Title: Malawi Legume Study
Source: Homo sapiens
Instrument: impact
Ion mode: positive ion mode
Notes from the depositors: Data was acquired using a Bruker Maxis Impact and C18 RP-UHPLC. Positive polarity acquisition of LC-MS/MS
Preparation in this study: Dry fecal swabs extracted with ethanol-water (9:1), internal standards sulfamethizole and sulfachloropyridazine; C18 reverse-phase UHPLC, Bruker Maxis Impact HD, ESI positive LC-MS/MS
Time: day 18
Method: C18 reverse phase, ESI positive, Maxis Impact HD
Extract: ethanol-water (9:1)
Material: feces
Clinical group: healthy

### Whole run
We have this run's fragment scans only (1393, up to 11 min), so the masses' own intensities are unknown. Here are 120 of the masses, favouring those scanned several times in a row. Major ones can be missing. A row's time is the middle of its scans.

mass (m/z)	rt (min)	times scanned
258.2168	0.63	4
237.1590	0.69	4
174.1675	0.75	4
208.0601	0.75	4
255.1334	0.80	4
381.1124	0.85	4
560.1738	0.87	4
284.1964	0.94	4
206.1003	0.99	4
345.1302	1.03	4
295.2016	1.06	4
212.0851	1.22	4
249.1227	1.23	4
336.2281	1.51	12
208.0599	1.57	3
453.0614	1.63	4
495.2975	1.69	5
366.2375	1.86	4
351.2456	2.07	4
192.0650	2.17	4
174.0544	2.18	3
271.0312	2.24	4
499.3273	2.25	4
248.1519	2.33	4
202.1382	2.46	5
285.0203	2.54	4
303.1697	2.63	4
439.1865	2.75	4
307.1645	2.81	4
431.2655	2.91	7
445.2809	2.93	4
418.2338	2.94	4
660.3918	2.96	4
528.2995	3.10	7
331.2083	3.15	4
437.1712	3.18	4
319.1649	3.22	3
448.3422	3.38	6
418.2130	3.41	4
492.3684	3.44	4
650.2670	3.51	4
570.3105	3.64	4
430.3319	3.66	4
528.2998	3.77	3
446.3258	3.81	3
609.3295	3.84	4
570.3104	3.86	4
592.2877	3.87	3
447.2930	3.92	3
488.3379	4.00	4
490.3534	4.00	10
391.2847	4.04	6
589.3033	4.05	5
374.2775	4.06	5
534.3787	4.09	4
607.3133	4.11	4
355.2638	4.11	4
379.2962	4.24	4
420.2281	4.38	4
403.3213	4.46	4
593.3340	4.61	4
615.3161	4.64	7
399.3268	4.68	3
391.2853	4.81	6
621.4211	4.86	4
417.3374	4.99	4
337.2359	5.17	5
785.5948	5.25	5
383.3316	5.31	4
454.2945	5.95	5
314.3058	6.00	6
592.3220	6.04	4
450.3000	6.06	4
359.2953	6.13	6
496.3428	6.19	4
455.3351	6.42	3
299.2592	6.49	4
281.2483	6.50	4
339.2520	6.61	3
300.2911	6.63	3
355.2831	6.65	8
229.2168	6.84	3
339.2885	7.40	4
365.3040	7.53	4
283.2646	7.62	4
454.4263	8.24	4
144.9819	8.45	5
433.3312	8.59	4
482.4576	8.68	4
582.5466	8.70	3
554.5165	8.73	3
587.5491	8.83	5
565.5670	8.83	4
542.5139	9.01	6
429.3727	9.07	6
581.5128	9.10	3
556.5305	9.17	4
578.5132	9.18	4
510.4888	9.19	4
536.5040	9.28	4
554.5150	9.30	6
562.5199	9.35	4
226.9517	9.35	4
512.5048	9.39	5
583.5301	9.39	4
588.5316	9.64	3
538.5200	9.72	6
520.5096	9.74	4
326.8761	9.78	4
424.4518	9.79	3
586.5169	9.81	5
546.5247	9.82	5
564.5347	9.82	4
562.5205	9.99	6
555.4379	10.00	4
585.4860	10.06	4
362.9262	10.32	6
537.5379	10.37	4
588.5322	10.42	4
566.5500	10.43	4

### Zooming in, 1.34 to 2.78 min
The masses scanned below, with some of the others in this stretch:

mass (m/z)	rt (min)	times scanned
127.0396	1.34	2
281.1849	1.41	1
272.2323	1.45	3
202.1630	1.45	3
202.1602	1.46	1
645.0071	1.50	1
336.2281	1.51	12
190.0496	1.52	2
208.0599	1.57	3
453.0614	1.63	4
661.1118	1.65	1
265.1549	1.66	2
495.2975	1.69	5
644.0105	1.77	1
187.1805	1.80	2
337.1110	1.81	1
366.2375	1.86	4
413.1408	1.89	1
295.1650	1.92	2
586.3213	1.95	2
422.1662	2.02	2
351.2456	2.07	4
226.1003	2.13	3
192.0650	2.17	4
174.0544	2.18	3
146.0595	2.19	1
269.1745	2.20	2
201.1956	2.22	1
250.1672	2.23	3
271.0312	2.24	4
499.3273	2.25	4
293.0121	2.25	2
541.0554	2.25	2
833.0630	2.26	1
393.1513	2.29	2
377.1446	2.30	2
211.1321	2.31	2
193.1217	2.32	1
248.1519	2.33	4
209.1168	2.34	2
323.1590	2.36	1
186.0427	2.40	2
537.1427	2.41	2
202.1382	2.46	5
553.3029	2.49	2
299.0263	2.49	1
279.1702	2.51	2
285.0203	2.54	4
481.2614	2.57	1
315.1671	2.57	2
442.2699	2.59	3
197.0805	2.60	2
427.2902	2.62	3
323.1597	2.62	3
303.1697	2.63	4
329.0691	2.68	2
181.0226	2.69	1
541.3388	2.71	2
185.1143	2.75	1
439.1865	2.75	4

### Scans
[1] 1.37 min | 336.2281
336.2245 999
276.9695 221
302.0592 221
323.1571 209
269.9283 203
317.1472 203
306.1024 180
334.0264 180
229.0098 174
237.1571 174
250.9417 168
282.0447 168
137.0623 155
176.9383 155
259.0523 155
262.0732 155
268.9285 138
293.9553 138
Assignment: Tentative composition C18H30N3O3+. This scan alone may not settle the call. Much of the strong signal is not assigned to this ion.

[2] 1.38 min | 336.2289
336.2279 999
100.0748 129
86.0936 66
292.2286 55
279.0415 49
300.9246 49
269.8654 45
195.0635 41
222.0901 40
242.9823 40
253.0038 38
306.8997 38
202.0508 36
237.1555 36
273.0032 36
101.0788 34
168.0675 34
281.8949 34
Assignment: Tentative composition C18H30N3O3+. This scan alone may not settle the call.

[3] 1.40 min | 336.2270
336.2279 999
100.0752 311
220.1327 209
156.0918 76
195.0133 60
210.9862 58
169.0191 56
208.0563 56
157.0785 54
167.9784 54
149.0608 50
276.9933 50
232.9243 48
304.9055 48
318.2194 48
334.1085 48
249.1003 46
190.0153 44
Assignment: Tentative composition C18H30N3O3+. This scan alone may not settle the call.

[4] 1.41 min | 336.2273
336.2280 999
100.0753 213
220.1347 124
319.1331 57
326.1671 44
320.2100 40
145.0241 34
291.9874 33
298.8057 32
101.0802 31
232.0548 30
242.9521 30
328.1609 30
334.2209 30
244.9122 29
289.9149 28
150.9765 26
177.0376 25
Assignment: Tentative composition C18H30N3O3+. This scan alone may not settle the call.

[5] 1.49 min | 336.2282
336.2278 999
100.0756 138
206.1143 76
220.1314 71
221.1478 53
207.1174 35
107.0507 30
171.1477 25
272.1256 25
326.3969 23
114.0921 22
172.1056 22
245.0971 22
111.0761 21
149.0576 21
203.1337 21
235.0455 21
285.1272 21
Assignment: Tentative composition C18H30N3O3+. This scan alone may not settle the call.

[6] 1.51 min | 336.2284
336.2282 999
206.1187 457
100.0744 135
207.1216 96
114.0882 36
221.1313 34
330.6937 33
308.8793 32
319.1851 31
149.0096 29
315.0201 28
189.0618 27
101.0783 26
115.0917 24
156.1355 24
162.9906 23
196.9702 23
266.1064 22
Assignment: Composition C18H30N3O3+; not identified further. This scan alone may not settle the call.

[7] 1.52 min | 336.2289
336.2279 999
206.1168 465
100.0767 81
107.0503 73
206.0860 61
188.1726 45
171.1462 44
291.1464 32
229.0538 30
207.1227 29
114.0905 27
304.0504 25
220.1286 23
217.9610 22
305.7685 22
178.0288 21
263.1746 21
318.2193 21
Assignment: C18H30N3O3+; most likely C18H29N3O3 as [M+H]+. No structure assigned. This scan alone may not settle the call.
Annotated peaks:
- m/z 336.2279 C18H30N3O3+ precursor
- m/z 263.1746 C15H23N2O2+
- m/z 206.1168 C12H16NO2+
- m/z 114.0905 C6H12NO+

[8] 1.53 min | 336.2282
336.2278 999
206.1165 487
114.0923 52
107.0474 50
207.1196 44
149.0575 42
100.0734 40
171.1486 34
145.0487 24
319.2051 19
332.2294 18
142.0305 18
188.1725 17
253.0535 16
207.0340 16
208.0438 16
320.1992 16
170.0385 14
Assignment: Tentative composition C18H30N3O3+. This scan alone may not settle the call.
Annotated peaks:
- m/z 336.2278 C18H30N3O3+ precursor
- m/z 206.1165 C12H16NO2+
- m/z 171.1486 C9H19N2O+

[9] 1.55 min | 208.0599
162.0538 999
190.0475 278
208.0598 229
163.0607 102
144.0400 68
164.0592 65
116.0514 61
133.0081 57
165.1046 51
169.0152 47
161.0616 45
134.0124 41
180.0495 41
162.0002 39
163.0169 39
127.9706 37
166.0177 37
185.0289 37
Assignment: C10H10NO4+; most likely C10H9NO4 as [M+H]+. No structure assigned. This scan alone may not settle the call.
Possible structures for C10H9NO4 [M+H]+ (probability):
- 15% 2-(6-hydroxy-2-oxo-1,3-dihydroindol-3-yl)acetic acid, O=C(O)CC1C(=O)Nc2cc(O)ccc21
- 6% 2-(5-hydroxy-2-oxo-1,3-dihydroindol-3-yl)acetic acid, O=C(O)CC1C(=O)Nc2ccc(O)cc21 (in silico)
- 79% something else
Annotated peaks:
- m/z 208.0598 C10H10NO4+ precursor
- m/z 162.0538 C9H8NO2+

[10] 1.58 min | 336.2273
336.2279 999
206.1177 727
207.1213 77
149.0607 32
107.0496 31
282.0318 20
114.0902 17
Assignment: C18H30N3O3+; most likely C18H29N3O3 as [M+H]+. No structure assigned.
Possible structures for C18H29N3O3 [M+H]+ (probability):
- 22% CC(=O)NCCCCNCCCNC(=O)CCc1ccc(O)cc1 (in silico)
- 78% something else
Annotated peaks:
- m/z 336.2279 C18H30N3O3+ precursor
- m/z 206.1177 C12H16NO2+
- m/z 107.0496 C7H7O+

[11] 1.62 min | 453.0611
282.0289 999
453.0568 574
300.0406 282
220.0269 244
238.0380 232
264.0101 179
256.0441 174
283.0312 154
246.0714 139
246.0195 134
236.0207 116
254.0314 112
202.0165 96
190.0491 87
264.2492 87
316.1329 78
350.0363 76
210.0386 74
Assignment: Formula candidates: C18H17N2O10S+ 0.18.

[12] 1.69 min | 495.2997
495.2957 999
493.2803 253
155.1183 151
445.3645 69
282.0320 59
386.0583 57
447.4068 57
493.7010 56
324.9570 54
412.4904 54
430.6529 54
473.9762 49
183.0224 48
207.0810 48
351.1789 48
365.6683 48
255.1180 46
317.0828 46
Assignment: Fragments with one fitting formula: 155.1183 C8H15N2O+.

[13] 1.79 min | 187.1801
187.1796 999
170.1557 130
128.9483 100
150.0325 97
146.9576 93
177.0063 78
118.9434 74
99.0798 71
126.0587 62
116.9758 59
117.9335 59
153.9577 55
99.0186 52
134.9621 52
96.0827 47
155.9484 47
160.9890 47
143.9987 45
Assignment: Composition C10H23N2O+; not identified further. This scan alone may not settle the call.

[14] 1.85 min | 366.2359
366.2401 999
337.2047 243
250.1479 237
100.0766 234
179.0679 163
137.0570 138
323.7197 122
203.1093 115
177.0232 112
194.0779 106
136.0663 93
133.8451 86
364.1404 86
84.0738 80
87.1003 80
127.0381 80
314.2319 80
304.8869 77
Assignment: Tentative composition C19H32N3O4+. This scan alone may not settle the call.

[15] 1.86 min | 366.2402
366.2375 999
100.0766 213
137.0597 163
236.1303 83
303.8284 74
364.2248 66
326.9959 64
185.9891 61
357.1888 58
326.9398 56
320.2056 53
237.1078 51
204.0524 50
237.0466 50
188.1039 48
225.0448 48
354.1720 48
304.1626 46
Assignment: Composition C19H32N3O4+; not identified further. This scan alone may not settle the call.

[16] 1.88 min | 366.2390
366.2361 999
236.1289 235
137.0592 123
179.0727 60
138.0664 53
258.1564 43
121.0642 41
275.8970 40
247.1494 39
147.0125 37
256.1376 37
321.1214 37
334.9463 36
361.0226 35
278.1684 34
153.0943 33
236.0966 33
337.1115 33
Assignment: Tentative composition C19H32N3O4+.

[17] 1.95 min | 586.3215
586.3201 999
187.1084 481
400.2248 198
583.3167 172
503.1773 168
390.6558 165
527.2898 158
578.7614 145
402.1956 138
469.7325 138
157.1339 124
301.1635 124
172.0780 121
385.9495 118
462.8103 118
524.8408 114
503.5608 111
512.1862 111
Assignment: Fragments with one fitting formula: 157.1339 C8H17N2O+.

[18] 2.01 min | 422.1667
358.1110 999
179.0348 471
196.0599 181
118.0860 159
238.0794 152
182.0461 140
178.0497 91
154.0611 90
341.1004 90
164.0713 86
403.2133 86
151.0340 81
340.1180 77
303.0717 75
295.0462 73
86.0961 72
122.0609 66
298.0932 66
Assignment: Fragments with one fitting formula: 122.0609 C7H8NO+, 118.0860 C5H12NO2+, 86.0961 C5H12N+.

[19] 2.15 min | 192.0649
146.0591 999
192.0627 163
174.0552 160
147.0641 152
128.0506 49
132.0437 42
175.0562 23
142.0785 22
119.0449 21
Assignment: [M+H]+ of C10H9NO3; best candidate, uncertain: (2-oxo-2,3-dihydro-1H-indol-3-yl)acetic acid, O=C(O)CC1C(O)=Nc2ccccc21. This scan alone may not settle the call.
Possible structures for C10H9NO3 [M+H]+ (probability):
- 57% (2-oxo-2,3-dihydro-1H-indol-3-yl)acetic acid, O=C(O)CC1C(O)=Nc2ccccc21
- 4% 5-hydroxyindole-3-acetic acid, O=C(O)Cc1c[nH]c2ccc(O)cc12
- 39% something else
Annotated peaks:
- m/z 192.0627 C10H10NO3+ precursor
- m/z 174.0552 C10H8NO2+
- m/z 146.0591 C9H8NO+
- m/z 132.0437 C8H6NO+

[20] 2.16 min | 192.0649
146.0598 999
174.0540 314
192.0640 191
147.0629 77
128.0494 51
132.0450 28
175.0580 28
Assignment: [M+H]+ of C10H9NO3, probably (2-oxo-2,3-dihydro-1H-indol-3-yl)acetic acid, O=C(O)CC1C(O)=Nc2ccccc21.
Possible structures for C10H9NO3 [M+H]+ (probability):
- 78% (2-oxo-2,3-dihydro-1H-indol-3-yl)acetic acid, O=C(O)CC1C(O)=Nc2ccccc21
- 3% 4-hydroxy-1,2-dihydroquinoline-2-carboxylic acid, O=C(O)C1C=C(O)c2ccccc2N1
- 19% something else
Annotated peaks:
- m/z 192.0640 C10H10NO3+ precursor
- m/z 174.0540 C10H8NO2+
- m/z 146.0598 C9H8NO+
- m/z 128.0494 C9H6N+

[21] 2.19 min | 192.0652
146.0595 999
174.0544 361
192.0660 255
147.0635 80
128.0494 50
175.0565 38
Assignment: [M+H]+ of C10H9NO3, probably (2-oxo-2,3-dihydro-1H-indol-3-yl)acetic acid, O=C(O)CC1C(O)=Nc2ccccc21.
Possible structures for C10H9NO3 [M+H]+ (probability):
- 78% (2-oxo-2,3-dihydro-1H-indol-3-yl)acetic acid, O=C(O)CC1C(O)=Nc2ccccc21
- 3% 4-hydroxy-1,2-dihydroquinoline-2-carboxylic acid, O=C(O)C1C=C(O)c2ccccc2N1
- 19% something else
Annotated peaks:
- m/z 192.0660 C10H10NO3+ precursor
- m/z 174.0544 C10H8NO2+
- m/z 146.0595 C9H8NO+
- m/z 128.0494 C9H6N+

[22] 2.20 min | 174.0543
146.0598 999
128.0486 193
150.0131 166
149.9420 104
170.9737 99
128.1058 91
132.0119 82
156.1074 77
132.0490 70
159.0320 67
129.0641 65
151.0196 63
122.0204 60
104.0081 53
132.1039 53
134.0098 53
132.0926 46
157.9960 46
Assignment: Appears at about the same time as scan 20, and the two masses fit one molecule, C10H9NO3, as [M+H]+ there and [M+H-H2O]+ here. The ion is then C10H8NO2+.
Possible structures (probability):
- 21% (2-oxo-2,3-dihydro-1H-indol-3-yl)acetic acid, O=C(O)CC1C(O)=Nc2ccccc21 as [M+H-H2O]+
- 3% N-Phenylmaleimide, O=C1C=CC(=O)N1c1ccccc1 as [M+H]+
- 76% something else
Annotated peaks:
- m/z 146.0598 C9H8NO+
- m/z 128.0486 C9H6N+

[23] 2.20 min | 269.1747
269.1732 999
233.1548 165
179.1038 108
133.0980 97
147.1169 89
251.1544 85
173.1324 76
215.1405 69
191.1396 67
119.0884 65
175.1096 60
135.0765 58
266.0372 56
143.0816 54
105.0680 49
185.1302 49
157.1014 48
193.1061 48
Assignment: Composition C15H25O4+; not identified further. This scan alone may not settle the call.

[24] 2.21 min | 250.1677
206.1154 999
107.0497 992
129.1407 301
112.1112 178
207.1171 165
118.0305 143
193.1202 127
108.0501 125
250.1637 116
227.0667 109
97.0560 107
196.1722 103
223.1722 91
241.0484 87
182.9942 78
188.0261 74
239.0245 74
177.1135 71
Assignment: Fragments with one fitting formula: 112.1112 C7H14N+.

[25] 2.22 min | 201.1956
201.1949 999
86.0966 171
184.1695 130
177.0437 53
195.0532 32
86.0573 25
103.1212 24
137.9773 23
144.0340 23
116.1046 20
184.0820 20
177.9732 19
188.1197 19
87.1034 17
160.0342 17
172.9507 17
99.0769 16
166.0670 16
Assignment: C11H25N2O+; most likely C11H24N2O as [M+H]+. No structure assigned.
Annotated peaks:
- m/z 201.1949 C11H25N2O+ precursor
- m/z 184.1695 C11H22NO+
- m/z 86.0966 C5H12N+

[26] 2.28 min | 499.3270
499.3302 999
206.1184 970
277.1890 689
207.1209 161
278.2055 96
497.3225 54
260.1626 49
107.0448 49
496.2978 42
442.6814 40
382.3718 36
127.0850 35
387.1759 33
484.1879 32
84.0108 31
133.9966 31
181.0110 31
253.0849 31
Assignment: C28H43N4O4+; most likely C28H42N4O4 as [M+H]+. No structure assigned. Class: Phenols.
Possible structures for C28H42N4O4 [M+H]+ (probability):
- 41% O=C(CCc1ccccc1O)NCCCNCCCCNCCCNC(=O)CCc1ccccc1O
- 27% O=C(CCc1ccc(O)cc1)NCCCNCCCCNCCCNC(=O)CCc1ccc(O)cc1
- 32% something else
Annotated peaks:
- m/z 499.3302 C28H43N4O4+ precursor
- m/z 278.2055 C12H28N3O4+
- m/z 277.1890 C16H25N2O2+
- m/z 260.1626 C16H22NO2+
- m/z 206.1184 C12H16NO2+
- m/z 107.0448 C2H7N2O3+

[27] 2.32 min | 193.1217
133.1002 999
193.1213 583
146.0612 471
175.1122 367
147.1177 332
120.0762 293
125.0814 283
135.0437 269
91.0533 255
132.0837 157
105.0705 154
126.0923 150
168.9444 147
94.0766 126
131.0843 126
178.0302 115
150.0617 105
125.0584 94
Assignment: Composition C12H17O2+; not identified further.
Annotated peaks:
- m/z 193.1213 C12H17O2+ precursor
- m/z 175.1122 C12H15O+
- m/z 135.0437 C8H7O2+
- m/z 133.1002 C10H13+
- m/z 131.0843 C10H11+
- m/z 125.0584 C7H9O2+
- m/z 105.0705 C8H9+
- m/z 91.0533 C7H7+

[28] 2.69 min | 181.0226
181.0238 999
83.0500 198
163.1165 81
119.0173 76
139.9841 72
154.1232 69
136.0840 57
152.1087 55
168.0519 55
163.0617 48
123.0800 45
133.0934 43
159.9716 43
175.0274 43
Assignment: Unknown.

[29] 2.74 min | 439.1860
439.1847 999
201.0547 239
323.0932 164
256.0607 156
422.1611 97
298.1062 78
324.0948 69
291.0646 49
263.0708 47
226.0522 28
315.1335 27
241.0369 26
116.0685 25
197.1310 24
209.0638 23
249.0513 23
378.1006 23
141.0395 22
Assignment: Composition C24H27N2O6+; not identified further.
Annotated peaks:
- m/z 439.1847 C24H27N2O6+ precursor
- m/z 422.1611 C24H24NO6+
- m/z 315.1335 C17H19N2O4+
- m/z 298.1062 C17H16NO4+
- m/z 291.0646 C18H11O4+
- m/z 263.0708 C17H11O3+
- m/z 256.0607 C14H10NO4+
- m/z 249.0513 C11H9N2O5+
- m/z 201.0547 C12H9O3+
- m/z 197.1310 C15H17+
- m/z 141.0395 C3H9O6+

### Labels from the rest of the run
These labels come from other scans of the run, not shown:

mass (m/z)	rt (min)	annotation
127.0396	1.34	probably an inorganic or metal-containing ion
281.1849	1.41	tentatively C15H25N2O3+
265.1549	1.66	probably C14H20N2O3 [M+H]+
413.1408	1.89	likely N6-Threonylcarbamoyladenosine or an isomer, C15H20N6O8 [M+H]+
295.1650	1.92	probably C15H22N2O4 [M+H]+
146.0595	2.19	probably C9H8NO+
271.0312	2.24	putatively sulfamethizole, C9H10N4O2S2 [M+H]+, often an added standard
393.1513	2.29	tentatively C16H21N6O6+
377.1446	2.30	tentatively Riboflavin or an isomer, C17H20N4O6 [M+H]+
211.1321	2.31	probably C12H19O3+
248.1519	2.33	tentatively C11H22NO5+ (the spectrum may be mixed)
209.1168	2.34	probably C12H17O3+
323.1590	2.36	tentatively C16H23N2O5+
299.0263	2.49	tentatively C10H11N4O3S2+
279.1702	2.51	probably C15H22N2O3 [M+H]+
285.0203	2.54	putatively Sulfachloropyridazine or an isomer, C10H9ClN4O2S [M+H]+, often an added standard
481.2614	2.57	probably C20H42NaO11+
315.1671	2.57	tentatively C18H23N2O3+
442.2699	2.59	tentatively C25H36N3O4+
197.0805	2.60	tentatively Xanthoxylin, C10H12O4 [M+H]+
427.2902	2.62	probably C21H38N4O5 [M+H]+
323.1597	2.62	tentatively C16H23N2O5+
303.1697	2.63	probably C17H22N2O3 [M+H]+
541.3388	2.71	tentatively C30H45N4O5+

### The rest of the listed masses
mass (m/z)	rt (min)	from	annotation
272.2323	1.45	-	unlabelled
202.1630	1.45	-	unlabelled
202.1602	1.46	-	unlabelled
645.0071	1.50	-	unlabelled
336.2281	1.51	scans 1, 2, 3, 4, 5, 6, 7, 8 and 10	probably C18H29N3O3 [M+H]+
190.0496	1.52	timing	probably [M+H-H2O]+ of the molecule that gives 208.0599 (C10H9NO4)
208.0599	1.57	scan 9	probably C10H9NO4 [M+H]+
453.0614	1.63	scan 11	unlabelled
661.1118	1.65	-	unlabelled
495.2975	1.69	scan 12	unlabelled
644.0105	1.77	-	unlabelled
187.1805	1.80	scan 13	probably C10H23N2O+
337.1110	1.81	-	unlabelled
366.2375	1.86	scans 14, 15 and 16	tentatively C19H32N3O4+
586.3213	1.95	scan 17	unlabelled
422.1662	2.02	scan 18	unlabelled
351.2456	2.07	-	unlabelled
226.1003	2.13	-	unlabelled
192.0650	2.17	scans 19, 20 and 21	likely (2-oxo-2,3-dihydro-1H-indol-3-yl)acetic acid, C10H9NO3 [M+H]+
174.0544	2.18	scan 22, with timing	probably [M+H-H2O]+ of the molecule that gives 192.0650 (likely (2-oxo-2,3-dihydro-1H-indol-3-yl)acetic acid)
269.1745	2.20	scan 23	probably C15H25O4+
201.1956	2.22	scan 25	probably C11H24N2O [M+H]+
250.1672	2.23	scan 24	unlabelled
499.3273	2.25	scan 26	probably C28H42N4O4 [M+H]+
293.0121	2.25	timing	probably [M+Na]+ of the molecule that gives 271.0312 (putatively sulfamethizole), often an added standard
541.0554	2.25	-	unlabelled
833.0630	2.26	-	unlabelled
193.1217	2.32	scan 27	C12H17O2+
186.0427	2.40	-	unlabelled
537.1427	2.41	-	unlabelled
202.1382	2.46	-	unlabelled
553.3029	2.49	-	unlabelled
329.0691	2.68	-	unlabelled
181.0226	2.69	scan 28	unlabelled
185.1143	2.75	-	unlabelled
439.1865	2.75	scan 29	C24H27N2O6+

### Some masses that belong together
- At 1.57 min, 2 masses probably come from one molecule, C10H9NO4: 208.0599 [M+H]+ and 190.0496 [M+H-H2O]+.
- At 2.17 min, 2 masses probably come from one molecule, likely (2-oxo-2,3-dihydro-1H-indol-3-yl)acetic acid (C10H9NO3): 192.0650 [M+H]+ and 174.0544 [M+H-H2O]+.
- At 2.24 min, 2 masses probably come from one molecule, putatively sulfamethizole (C9H10N4O2S2), often an added standard: 271.0312 [M+H]+ and 293.0121 [M+Na]+.